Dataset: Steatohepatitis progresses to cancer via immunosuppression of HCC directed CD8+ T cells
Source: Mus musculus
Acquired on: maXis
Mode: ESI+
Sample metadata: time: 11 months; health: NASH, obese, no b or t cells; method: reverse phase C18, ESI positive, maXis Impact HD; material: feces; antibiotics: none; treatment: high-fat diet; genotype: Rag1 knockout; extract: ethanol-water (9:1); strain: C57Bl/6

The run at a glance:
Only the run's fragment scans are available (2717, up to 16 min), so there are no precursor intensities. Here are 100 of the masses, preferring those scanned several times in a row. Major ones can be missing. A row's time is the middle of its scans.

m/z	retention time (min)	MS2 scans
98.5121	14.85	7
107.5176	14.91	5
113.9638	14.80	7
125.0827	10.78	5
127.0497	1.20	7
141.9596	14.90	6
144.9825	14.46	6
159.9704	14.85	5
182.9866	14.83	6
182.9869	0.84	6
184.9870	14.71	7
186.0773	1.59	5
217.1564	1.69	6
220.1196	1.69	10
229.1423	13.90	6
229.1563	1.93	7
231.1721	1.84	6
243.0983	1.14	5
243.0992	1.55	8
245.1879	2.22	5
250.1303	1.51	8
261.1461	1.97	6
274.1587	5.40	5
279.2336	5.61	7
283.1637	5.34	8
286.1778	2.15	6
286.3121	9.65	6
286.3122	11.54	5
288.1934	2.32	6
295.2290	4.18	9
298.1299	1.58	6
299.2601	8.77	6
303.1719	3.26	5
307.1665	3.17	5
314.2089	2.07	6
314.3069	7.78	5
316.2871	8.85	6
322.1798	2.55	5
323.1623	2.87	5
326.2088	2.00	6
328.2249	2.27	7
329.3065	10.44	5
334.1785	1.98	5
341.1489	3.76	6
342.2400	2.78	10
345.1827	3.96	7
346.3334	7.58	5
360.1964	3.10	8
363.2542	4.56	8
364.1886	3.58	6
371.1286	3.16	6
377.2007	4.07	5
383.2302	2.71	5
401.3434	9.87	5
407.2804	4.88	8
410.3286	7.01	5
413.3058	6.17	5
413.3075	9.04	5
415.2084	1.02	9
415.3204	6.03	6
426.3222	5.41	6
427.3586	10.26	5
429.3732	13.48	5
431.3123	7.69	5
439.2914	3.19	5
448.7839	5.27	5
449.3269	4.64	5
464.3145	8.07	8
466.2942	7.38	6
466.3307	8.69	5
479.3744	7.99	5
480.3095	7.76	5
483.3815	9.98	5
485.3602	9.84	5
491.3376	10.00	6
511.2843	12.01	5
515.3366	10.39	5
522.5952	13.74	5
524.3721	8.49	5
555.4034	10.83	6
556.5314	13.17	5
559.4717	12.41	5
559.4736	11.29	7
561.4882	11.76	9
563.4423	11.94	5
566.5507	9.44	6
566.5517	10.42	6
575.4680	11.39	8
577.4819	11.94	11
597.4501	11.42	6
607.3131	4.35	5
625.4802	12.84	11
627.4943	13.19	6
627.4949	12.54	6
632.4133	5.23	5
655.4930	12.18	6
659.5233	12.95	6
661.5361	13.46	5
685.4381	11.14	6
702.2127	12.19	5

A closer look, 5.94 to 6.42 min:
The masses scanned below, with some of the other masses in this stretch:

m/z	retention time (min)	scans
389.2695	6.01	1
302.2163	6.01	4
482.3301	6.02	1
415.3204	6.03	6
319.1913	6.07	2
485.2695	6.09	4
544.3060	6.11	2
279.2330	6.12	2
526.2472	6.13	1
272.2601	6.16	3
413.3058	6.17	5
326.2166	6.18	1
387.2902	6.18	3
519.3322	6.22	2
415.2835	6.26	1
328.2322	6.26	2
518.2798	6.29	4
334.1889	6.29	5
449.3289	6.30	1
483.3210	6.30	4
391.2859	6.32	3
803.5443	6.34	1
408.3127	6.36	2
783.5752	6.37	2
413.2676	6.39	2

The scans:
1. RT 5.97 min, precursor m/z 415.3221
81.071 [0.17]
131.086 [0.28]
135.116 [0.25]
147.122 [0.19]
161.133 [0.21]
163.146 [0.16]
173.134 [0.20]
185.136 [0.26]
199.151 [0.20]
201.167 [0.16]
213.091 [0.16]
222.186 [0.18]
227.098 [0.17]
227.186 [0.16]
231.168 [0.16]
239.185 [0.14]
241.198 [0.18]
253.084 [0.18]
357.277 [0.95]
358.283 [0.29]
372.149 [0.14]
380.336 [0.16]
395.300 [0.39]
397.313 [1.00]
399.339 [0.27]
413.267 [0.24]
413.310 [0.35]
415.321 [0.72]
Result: Best ion formula, uncertain: C27H43O3+.

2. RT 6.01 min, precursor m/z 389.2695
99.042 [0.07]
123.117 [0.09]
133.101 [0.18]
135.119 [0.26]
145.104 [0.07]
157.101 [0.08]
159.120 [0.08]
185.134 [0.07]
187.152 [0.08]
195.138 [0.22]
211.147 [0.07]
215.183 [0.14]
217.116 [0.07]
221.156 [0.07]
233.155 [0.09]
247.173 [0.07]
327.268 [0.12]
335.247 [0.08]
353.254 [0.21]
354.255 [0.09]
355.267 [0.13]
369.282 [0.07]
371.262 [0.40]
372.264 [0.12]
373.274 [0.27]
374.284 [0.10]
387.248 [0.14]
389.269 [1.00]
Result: Best ion formula, uncertain: C24H37O4+.

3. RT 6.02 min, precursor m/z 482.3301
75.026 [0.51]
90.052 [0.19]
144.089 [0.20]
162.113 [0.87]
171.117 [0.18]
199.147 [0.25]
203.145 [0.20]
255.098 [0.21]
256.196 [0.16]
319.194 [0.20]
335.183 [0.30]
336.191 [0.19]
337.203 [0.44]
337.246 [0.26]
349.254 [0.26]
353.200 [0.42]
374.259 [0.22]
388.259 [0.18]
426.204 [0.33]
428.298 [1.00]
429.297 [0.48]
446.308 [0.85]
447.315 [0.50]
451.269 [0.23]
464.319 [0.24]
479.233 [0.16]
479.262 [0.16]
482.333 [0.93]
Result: Tentatively CSCCNC(=O)CCC(C)C1CCC2C3C(O)CC4CC(O)CCC4(C)C3CC(O)C12C or a related isomer (C27H47NO4S, [M+H]+). Confidence 0.52. Likely class: Steroids and steroid derivatives. This scan alone may not settle the call.
Peak formulas, by exact mass:
  m/z 75.026 C3H7S+
  m/z 162.113 C7H16NO3+
  m/z 171.117 C13H15+
  m/z 199.147 C15H19+
  m/z 428.298 C27H42NOS+ (loss of 3 H2O)
  m/z 446.308 C27H44NO2S+ (loss of 2 H2O)
  m/z 464.319 C27H46NO3S+ (loss of H2O)
  m/z 482.333 C27H48NO4S+ (precursor)
Candidates for C27H47NO4S [M+H]+, with the chance of each:
  0.37 CSCCNC(=O)CCC(C)C1CCC2C3C(O)CC4CC(O)CCC4(C)C3CC(O)C12C
  0.11 CSCCNC(=O)CCC(C)C1CCC2C3C(O)C(O)C4CC(O)CCC4(C)C3CCC12C
  0.52 other

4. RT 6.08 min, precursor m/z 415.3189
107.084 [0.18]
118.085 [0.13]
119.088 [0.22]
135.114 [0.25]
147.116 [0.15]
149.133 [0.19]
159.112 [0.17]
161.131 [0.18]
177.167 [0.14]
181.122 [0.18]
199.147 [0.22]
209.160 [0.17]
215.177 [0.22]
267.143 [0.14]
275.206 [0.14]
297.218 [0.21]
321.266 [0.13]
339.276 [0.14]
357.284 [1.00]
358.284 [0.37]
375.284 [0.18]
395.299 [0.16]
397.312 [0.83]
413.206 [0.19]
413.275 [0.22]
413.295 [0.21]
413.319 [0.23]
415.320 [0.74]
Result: Best ion formula, uncertain: C27H43O3+. Much of the strong signal is not assigned to this ion.

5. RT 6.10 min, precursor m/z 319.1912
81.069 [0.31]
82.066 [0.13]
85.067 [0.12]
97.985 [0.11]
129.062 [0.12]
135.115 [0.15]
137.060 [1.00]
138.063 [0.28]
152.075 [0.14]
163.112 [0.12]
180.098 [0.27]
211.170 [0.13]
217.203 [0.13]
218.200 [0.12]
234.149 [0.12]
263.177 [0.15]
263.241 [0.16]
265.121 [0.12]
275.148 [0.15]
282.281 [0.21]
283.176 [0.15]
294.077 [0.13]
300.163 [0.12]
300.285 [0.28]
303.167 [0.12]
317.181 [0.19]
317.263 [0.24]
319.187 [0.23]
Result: Best ion formula, uncertain: C19H27O4+. This scan alone may not settle the call.

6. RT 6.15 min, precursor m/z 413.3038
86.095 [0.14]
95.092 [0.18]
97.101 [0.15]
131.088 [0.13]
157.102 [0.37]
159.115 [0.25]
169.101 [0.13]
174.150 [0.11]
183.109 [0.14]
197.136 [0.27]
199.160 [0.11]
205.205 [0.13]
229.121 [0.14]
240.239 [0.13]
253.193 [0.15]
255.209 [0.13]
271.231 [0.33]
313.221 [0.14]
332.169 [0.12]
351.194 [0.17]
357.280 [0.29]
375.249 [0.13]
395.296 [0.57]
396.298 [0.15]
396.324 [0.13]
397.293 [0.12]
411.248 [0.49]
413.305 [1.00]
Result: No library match. No confident formula. Precursor loses H2O to 395.296. Small ions: 97.101 C7H13+, 86.095 C5H12N+. Commonly read as 86.095 (leucine or isoleucine immonium), though other structures fit.

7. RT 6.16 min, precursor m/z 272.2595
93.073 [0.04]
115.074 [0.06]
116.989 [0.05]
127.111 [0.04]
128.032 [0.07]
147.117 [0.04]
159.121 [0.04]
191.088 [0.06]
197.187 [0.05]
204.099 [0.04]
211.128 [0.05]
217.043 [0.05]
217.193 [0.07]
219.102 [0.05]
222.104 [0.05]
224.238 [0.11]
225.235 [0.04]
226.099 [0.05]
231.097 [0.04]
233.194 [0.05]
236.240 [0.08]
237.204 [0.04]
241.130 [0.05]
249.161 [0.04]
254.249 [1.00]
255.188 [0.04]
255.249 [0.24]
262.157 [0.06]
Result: C16H34NO2+; most likely C16H33NO2 as [M+H]+. No structure assigned. Confidence 0.81.
Peak formulas, by exact mass:
  m/z 115.074 C6H11O2+
  m/z 127.111 C8H15O+
  m/z 147.117 C11H15+
  m/z 224.238 C15H30N+ (loss of CH4O2)
  m/z 254.249 C16H32NO+ (loss of H2O)

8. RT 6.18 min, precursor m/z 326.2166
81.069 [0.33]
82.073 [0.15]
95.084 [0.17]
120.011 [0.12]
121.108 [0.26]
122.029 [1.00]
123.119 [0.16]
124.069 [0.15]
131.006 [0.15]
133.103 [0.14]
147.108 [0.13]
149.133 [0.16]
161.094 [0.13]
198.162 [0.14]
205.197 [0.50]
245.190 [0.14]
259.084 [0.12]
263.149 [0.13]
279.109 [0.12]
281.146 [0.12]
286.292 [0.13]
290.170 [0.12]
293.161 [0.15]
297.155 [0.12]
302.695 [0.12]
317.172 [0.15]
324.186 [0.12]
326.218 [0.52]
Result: Best ion formula, uncertain: C18H32NO2S+.

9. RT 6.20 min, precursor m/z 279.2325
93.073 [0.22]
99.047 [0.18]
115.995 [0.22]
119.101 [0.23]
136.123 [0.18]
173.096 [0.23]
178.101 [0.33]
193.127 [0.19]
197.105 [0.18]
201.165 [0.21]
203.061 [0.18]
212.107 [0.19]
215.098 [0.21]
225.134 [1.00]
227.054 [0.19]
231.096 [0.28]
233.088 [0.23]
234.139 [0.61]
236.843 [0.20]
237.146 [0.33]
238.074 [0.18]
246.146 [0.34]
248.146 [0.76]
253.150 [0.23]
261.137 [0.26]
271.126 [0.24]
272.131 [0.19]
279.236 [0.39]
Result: Best ion formula, uncertain: C18H31O2+. This scan alone may not settle the call. Much of the strong signal is not assigned to this ion.

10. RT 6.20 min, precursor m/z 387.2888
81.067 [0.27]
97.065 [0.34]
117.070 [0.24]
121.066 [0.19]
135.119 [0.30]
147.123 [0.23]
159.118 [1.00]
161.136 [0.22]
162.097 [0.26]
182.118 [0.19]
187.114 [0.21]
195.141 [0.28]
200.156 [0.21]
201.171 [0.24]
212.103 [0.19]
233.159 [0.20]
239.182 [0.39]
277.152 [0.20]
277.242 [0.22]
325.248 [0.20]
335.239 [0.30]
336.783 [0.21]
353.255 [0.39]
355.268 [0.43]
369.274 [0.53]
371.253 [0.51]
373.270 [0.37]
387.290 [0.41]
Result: Best ion formula, uncertain: C25H39O3+. Much of the strong signal is not assigned to this ion.

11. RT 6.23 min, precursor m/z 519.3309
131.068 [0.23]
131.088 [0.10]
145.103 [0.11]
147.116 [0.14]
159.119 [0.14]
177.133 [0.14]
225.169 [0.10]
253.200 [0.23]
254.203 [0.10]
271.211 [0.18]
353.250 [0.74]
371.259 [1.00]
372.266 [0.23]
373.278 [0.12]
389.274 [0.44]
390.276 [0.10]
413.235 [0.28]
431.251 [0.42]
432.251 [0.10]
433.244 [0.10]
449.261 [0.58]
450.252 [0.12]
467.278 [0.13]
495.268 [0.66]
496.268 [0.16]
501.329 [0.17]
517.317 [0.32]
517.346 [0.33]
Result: Best ion formula, uncertain: C30H47O7+. This scan alone may not settle the call. Much of the strong signal is not assigned to this ion.

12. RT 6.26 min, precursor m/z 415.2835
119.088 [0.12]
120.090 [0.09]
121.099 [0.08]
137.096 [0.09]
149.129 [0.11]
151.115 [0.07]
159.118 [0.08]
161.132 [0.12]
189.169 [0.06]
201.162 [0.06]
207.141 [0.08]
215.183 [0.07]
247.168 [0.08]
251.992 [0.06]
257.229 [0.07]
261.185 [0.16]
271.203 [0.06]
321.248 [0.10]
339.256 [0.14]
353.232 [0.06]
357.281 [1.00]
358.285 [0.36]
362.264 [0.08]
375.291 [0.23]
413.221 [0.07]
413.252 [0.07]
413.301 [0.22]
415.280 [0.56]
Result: Best ion formula, uncertain: C24H40NaO4+. Confidence 0.86. Likely class: Steroids and steroid derivatives.
Peak formulas, by exact mass:
  m/z 137.096 C9H13O+
  m/z 159.118 C12H15+
  m/z 161.132 C12H17+
  m/z 339.256 C20H35O4+ (loss of C4H5Na)
  m/z 357.281 C24H37O2+
  m/z 415.280 C24H40NaO4+ (precursor)

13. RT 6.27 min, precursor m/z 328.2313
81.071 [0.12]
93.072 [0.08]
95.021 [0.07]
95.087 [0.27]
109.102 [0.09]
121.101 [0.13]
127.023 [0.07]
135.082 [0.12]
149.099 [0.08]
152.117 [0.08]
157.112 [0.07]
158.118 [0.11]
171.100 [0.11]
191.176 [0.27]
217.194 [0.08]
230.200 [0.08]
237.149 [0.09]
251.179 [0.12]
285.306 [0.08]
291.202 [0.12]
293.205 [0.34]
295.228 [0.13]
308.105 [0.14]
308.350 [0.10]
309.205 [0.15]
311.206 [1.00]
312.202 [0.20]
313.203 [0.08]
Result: Best ion formula, uncertain: C18H34NO2S+. This scan alone may not settle the call. Confidence 0.73.
Peak formulas, by exact mass:
  m/z 81.071 C6H9+
  m/z 95.087 C7H11+
  m/z 109.102 C8H13+
  m/z 121.101 C9H13+
  m/z 127.023 C6H7OS+
  m/z 135.082 C6H15OS+
  m/z 149.099 C7H17OS+
  m/z 158.118 C8H16NO2+
  m/z 217.194 C16H25+
  m/z 311.206 C18H31O2S+ (loss of NH3)
  m/z 312.202 C17H30NO2S+ (loss of CH4)

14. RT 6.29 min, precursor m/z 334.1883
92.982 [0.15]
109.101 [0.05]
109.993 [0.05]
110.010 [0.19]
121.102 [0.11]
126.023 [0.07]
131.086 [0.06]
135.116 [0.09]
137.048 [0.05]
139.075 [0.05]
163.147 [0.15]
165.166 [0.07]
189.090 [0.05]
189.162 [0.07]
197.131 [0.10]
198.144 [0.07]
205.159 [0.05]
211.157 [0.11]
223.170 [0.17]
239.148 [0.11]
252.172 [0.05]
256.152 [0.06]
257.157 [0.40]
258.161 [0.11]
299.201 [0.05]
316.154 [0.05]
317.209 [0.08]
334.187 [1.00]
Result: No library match. No confident formula. Small ions: 121.102 C9H13+.

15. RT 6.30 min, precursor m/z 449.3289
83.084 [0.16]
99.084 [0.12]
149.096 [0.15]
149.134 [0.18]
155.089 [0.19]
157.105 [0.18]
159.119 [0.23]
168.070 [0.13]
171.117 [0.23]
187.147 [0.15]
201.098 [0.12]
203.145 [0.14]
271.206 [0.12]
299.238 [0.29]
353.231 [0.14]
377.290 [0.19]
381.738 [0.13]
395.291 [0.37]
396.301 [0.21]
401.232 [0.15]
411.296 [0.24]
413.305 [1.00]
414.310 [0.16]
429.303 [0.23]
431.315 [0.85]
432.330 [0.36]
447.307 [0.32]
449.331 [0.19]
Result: Best ion formula, uncertain: C27H45O5+. This scan alone may not settle the call. Confidence 0.73.
Peak formulas, by exact mass:
  m/z 83.084 C6H11+
  m/z 149.096 C10H13O+
  m/z 149.134 C11H17+
  m/z 171.117 C13H15+
  m/z 187.147 C14H19+
  m/z 203.145 C14H19O+
  m/z 271.206 C19H27O+
  m/z 299.238 C21H31O+
  m/z 353.231 C20H33O5+ (loss of C7H12)
  m/z 395.291 C27H39O2+ (loss of 3 H2O)
  m/z 413.305 C27H41O3+ (loss of 2 H2O)
  m/z 431.315 C27H43O4+ (loss of H2O)
  m/z 449.331 C27H45O5+ (precursor)

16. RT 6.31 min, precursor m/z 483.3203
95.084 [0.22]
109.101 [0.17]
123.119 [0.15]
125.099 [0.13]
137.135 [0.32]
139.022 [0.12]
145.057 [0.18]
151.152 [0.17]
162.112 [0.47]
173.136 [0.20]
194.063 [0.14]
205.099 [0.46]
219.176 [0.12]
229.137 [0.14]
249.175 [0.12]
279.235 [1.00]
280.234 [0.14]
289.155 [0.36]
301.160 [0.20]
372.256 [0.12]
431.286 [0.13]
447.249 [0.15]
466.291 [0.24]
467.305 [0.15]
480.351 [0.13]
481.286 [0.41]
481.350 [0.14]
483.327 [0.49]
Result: Best ion formula, uncertain: C22H48N2O7P+. This scan alone may not settle the call.

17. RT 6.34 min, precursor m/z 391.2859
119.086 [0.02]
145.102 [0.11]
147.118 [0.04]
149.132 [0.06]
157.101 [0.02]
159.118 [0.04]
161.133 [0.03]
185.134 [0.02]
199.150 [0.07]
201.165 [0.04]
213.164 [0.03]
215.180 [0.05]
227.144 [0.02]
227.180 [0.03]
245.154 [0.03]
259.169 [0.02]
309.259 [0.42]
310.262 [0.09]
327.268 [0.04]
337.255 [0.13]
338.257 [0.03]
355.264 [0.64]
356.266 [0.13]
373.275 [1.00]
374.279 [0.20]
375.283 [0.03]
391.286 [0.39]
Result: C24H38O4, [M+H]+: 12-Ketolithocholic acid or an isomer (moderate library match). CC(CCC(=O)O)C1CCC2C3CCC4CC(O)CCC4(C)C3CC(=O)C12C. Class: Lipids and lipid-like molecules / Steroids and steroid derivatives.
Peak formulas, by exact mass:
  m/z 145.102 C11H13+
  m/z 149.132 C11H17+
  m/z 161.133 C12H17+
  m/z 199.150 C15H19+
  m/z 201.165 C15H21+
  m/z 213.164 C16H21+
  m/z 215.180 C16H23+
  m/z 227.180 C17H23+
  m/z 245.154 C16H21O2+
  m/z 259.169 C17H23O2+
  m/z 309.259 C23H33+
  m/z 327.268 C23H35O+ (loss of CH2O2 + H2O)
  m/z 337.255 C24H33O+ (loss of 3 H2O)
  m/z 355.264 C24H35O2+ (loss of 2 H2O)
  m/z 373.275 C24H37O3+ (loss of H2O)
  m/z 391.286 C24H39O4+ (precursor)

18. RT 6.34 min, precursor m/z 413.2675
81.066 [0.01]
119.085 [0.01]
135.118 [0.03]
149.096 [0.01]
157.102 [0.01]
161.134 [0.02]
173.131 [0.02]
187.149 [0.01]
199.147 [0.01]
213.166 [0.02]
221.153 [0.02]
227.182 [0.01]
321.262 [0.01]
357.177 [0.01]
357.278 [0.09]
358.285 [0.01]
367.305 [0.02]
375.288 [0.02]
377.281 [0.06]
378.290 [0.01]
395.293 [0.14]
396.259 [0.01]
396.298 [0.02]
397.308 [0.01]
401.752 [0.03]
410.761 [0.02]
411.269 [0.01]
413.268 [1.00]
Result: Appears at about the same time as scan 17, and together they fit one molecule, C24H38O4, as [M+H]+ there and [M+Na]+ here. So this ion is probably C24H38NaO4+.

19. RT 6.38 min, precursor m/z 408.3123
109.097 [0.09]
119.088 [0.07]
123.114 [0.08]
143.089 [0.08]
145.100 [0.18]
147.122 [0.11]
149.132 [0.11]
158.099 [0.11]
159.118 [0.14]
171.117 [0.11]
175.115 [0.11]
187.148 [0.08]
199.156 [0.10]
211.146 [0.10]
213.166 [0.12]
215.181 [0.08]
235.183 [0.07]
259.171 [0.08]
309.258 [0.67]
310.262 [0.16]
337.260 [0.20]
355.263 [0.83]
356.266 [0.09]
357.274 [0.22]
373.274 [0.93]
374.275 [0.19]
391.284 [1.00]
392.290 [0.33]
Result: Comes out with scan 17, and the two masses fit one molecule, C24H38O4, as [M+H]+ there and [M+NH4]+ here. [M+NH4]+ of C24H38O4; probably 12-Ketolithocholic acid, CC(CCC(=O)O)C1CCC2C3CCC4CC(O)CCC4(C)C3CC(=O)C12C or a near isomer. Confidence 0.76. Likely class: Steroids and steroid derivatives.
Peak formulas, by exact mass:
  m/z 145.100 C11H13+
  m/z 149.132 C11H17+
  m/z 159.118 C12H15+
  m/z 171.117 C13H15+
  m/z 187.148 C14H19+
  m/z 213.166 C16H21+
  m/z 215.181 C16H23+
  m/z 309.258 C23H33+
  m/z 355.263 C24H35O2+ (loss of 2 H2O + NH3)
  m/z 373.274 C24H37O3+ (loss of H2O + NH3)
  m/z 391.284 C24H39O4+ (loss of NH3)
Candidates for C24H38O4 [M+NH4]+, with the chance of each:
  0.45 12-Ketolithocholic acid, CC(CCC(=O)O)C1CCC2C3CCC4CC(O)CCC4(C)C3CC(=O)C12C
  0.07 3a,7k-chenodeoxy-cholic-acid, CC(CCC(=O)O)C1CCC2C3C(=O)CC4CC(O)CCC4(C)C3CCC12C
  0.04 3beta-Hydroxy-11-oxo-5beta-cholan-24-oic Acid, CC(CCC(=O)O)C1CCC2C3CCC4CC(O)CCC4(C)C3C(=O)CC12C
  0.03 CC(CCC(=O)O)C1CCC2C3CCC4CCCCC4(C)C3C(=O)C(O)C12C
  0.41 other

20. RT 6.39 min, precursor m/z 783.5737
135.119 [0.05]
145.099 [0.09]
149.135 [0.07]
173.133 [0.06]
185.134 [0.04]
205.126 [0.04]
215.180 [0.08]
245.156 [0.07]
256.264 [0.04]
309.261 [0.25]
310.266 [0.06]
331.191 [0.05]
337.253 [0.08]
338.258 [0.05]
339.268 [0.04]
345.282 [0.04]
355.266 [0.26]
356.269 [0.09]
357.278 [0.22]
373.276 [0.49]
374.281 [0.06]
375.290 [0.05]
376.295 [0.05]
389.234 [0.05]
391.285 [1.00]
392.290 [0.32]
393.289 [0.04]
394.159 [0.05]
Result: C48H79O8+; most likely C48H78O8 as [M+H]+. No structure assigned. This scan alone may not settle the call. Confidence 0.73.
Peak formulas, by exact mass:
  m/z 173.133 C13H17+
  m/z 215.180 C16H23+
  m/z 245.156 C16H21O2+
  m/z 309.261 C23H33+
  m/z 331.191 C20H27O4+
  m/z 337.253 C24H33O+
  m/z 355.266 C24H35O2+
  m/z 357.278 C24H37O2+
  m/z 373.276 C24H37O3+
  m/z 375.290 C24H39O3+
  m/z 389.234 C23H33O5+
  m/z 391.285 C24H39O4+
Candidates for C48H78O8 [M+H]+, with the chance of each:
  0.27 CC(CCC(=O)O)C1CCC2C3C(O)CC4CC(OC(=O)CCC(C)C5CCC6C7C(O)CC8CC(O)CCC8(C)C7CC(O)C56C)CCC4(C)C3CCC12C
  0.07 CC(CCC(=O)OC1CCC2(C)C(C1)CC(O)C1C2CC(O)C2(C)C(C(C)CCC(=O)O)CCC12)C1CCC2C3CCC4CC(O)CCC4(C)C3CC(O)C12C
  0.05 CC(CCC(=O)OC1CCC2(C)C(C1)CC(O)C1C2CC(O)C2(C)C(C(C)CCC(=O)O)CCC12)C1CCC2C3C(O)CC4CC(O)CCC4(C)C3CCC12C
  0.61 other

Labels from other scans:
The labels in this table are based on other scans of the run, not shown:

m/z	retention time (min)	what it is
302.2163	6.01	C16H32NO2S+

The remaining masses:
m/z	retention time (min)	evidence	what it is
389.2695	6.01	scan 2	tentatively C24H37O4+
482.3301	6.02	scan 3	tentatively CSCCNC(=O)CCC(C)C1CCC2C3C(O)CC4CC(O)CCC4(C)C3CC(O)C12C or an isomer, C27H47NO4S [M+H]+
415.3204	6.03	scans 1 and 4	tentatively C27H43O3+
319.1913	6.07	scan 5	tentatively C19H27O4+
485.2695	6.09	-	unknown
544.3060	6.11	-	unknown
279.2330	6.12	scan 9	tentatively C18H31O2+ (the spectrum may be mixed)
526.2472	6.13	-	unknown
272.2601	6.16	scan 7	probably C16H33NO2 [M+H]+
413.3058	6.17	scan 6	unknown
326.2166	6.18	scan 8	tentatively C18H32NO2S+
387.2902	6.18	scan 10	tentatively C25H39O3+ (the spectrum may be mixed)
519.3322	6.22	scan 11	tentatively C30H47O7+ (the spectrum may be mixed)
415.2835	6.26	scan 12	tentatively C24H40NaO4+
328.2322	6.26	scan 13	tentatively C18H34NO2S+
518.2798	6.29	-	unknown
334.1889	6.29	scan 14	unknown
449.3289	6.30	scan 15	tentatively C27H45O5+
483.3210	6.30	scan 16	tentatively C22H48N2O7P+
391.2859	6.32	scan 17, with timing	probably [M+H]+ of the molecule that gives 408.3127 (likely 12-Ketolithocholic acid or an isomer)
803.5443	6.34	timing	probably [2M+Na]+ of the molecule that gives 408.3127 (likely 12-Ketolithocholic acid or an isomer)
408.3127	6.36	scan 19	likely 12-Ketolithocholic acid or an isomer, C24H38O4 [M+NH4]+
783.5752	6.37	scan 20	probably C48H78O8 [M+H]+
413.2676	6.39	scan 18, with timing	probably [M+Na]+ of the molecule that gives 408.3127 (likely 12-Ketolithocholic acid or an isomer)

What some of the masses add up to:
- At 6.36 min, 4 masses probably come from one molecule, likely 12-Ketolithocholic acid or an isomer (C24H38O4): 408.3127 [M+NH4]+, 391.2859 [M+H]+, 413.2676 [M+Na]+ and 803.5443 [2M+Na]+.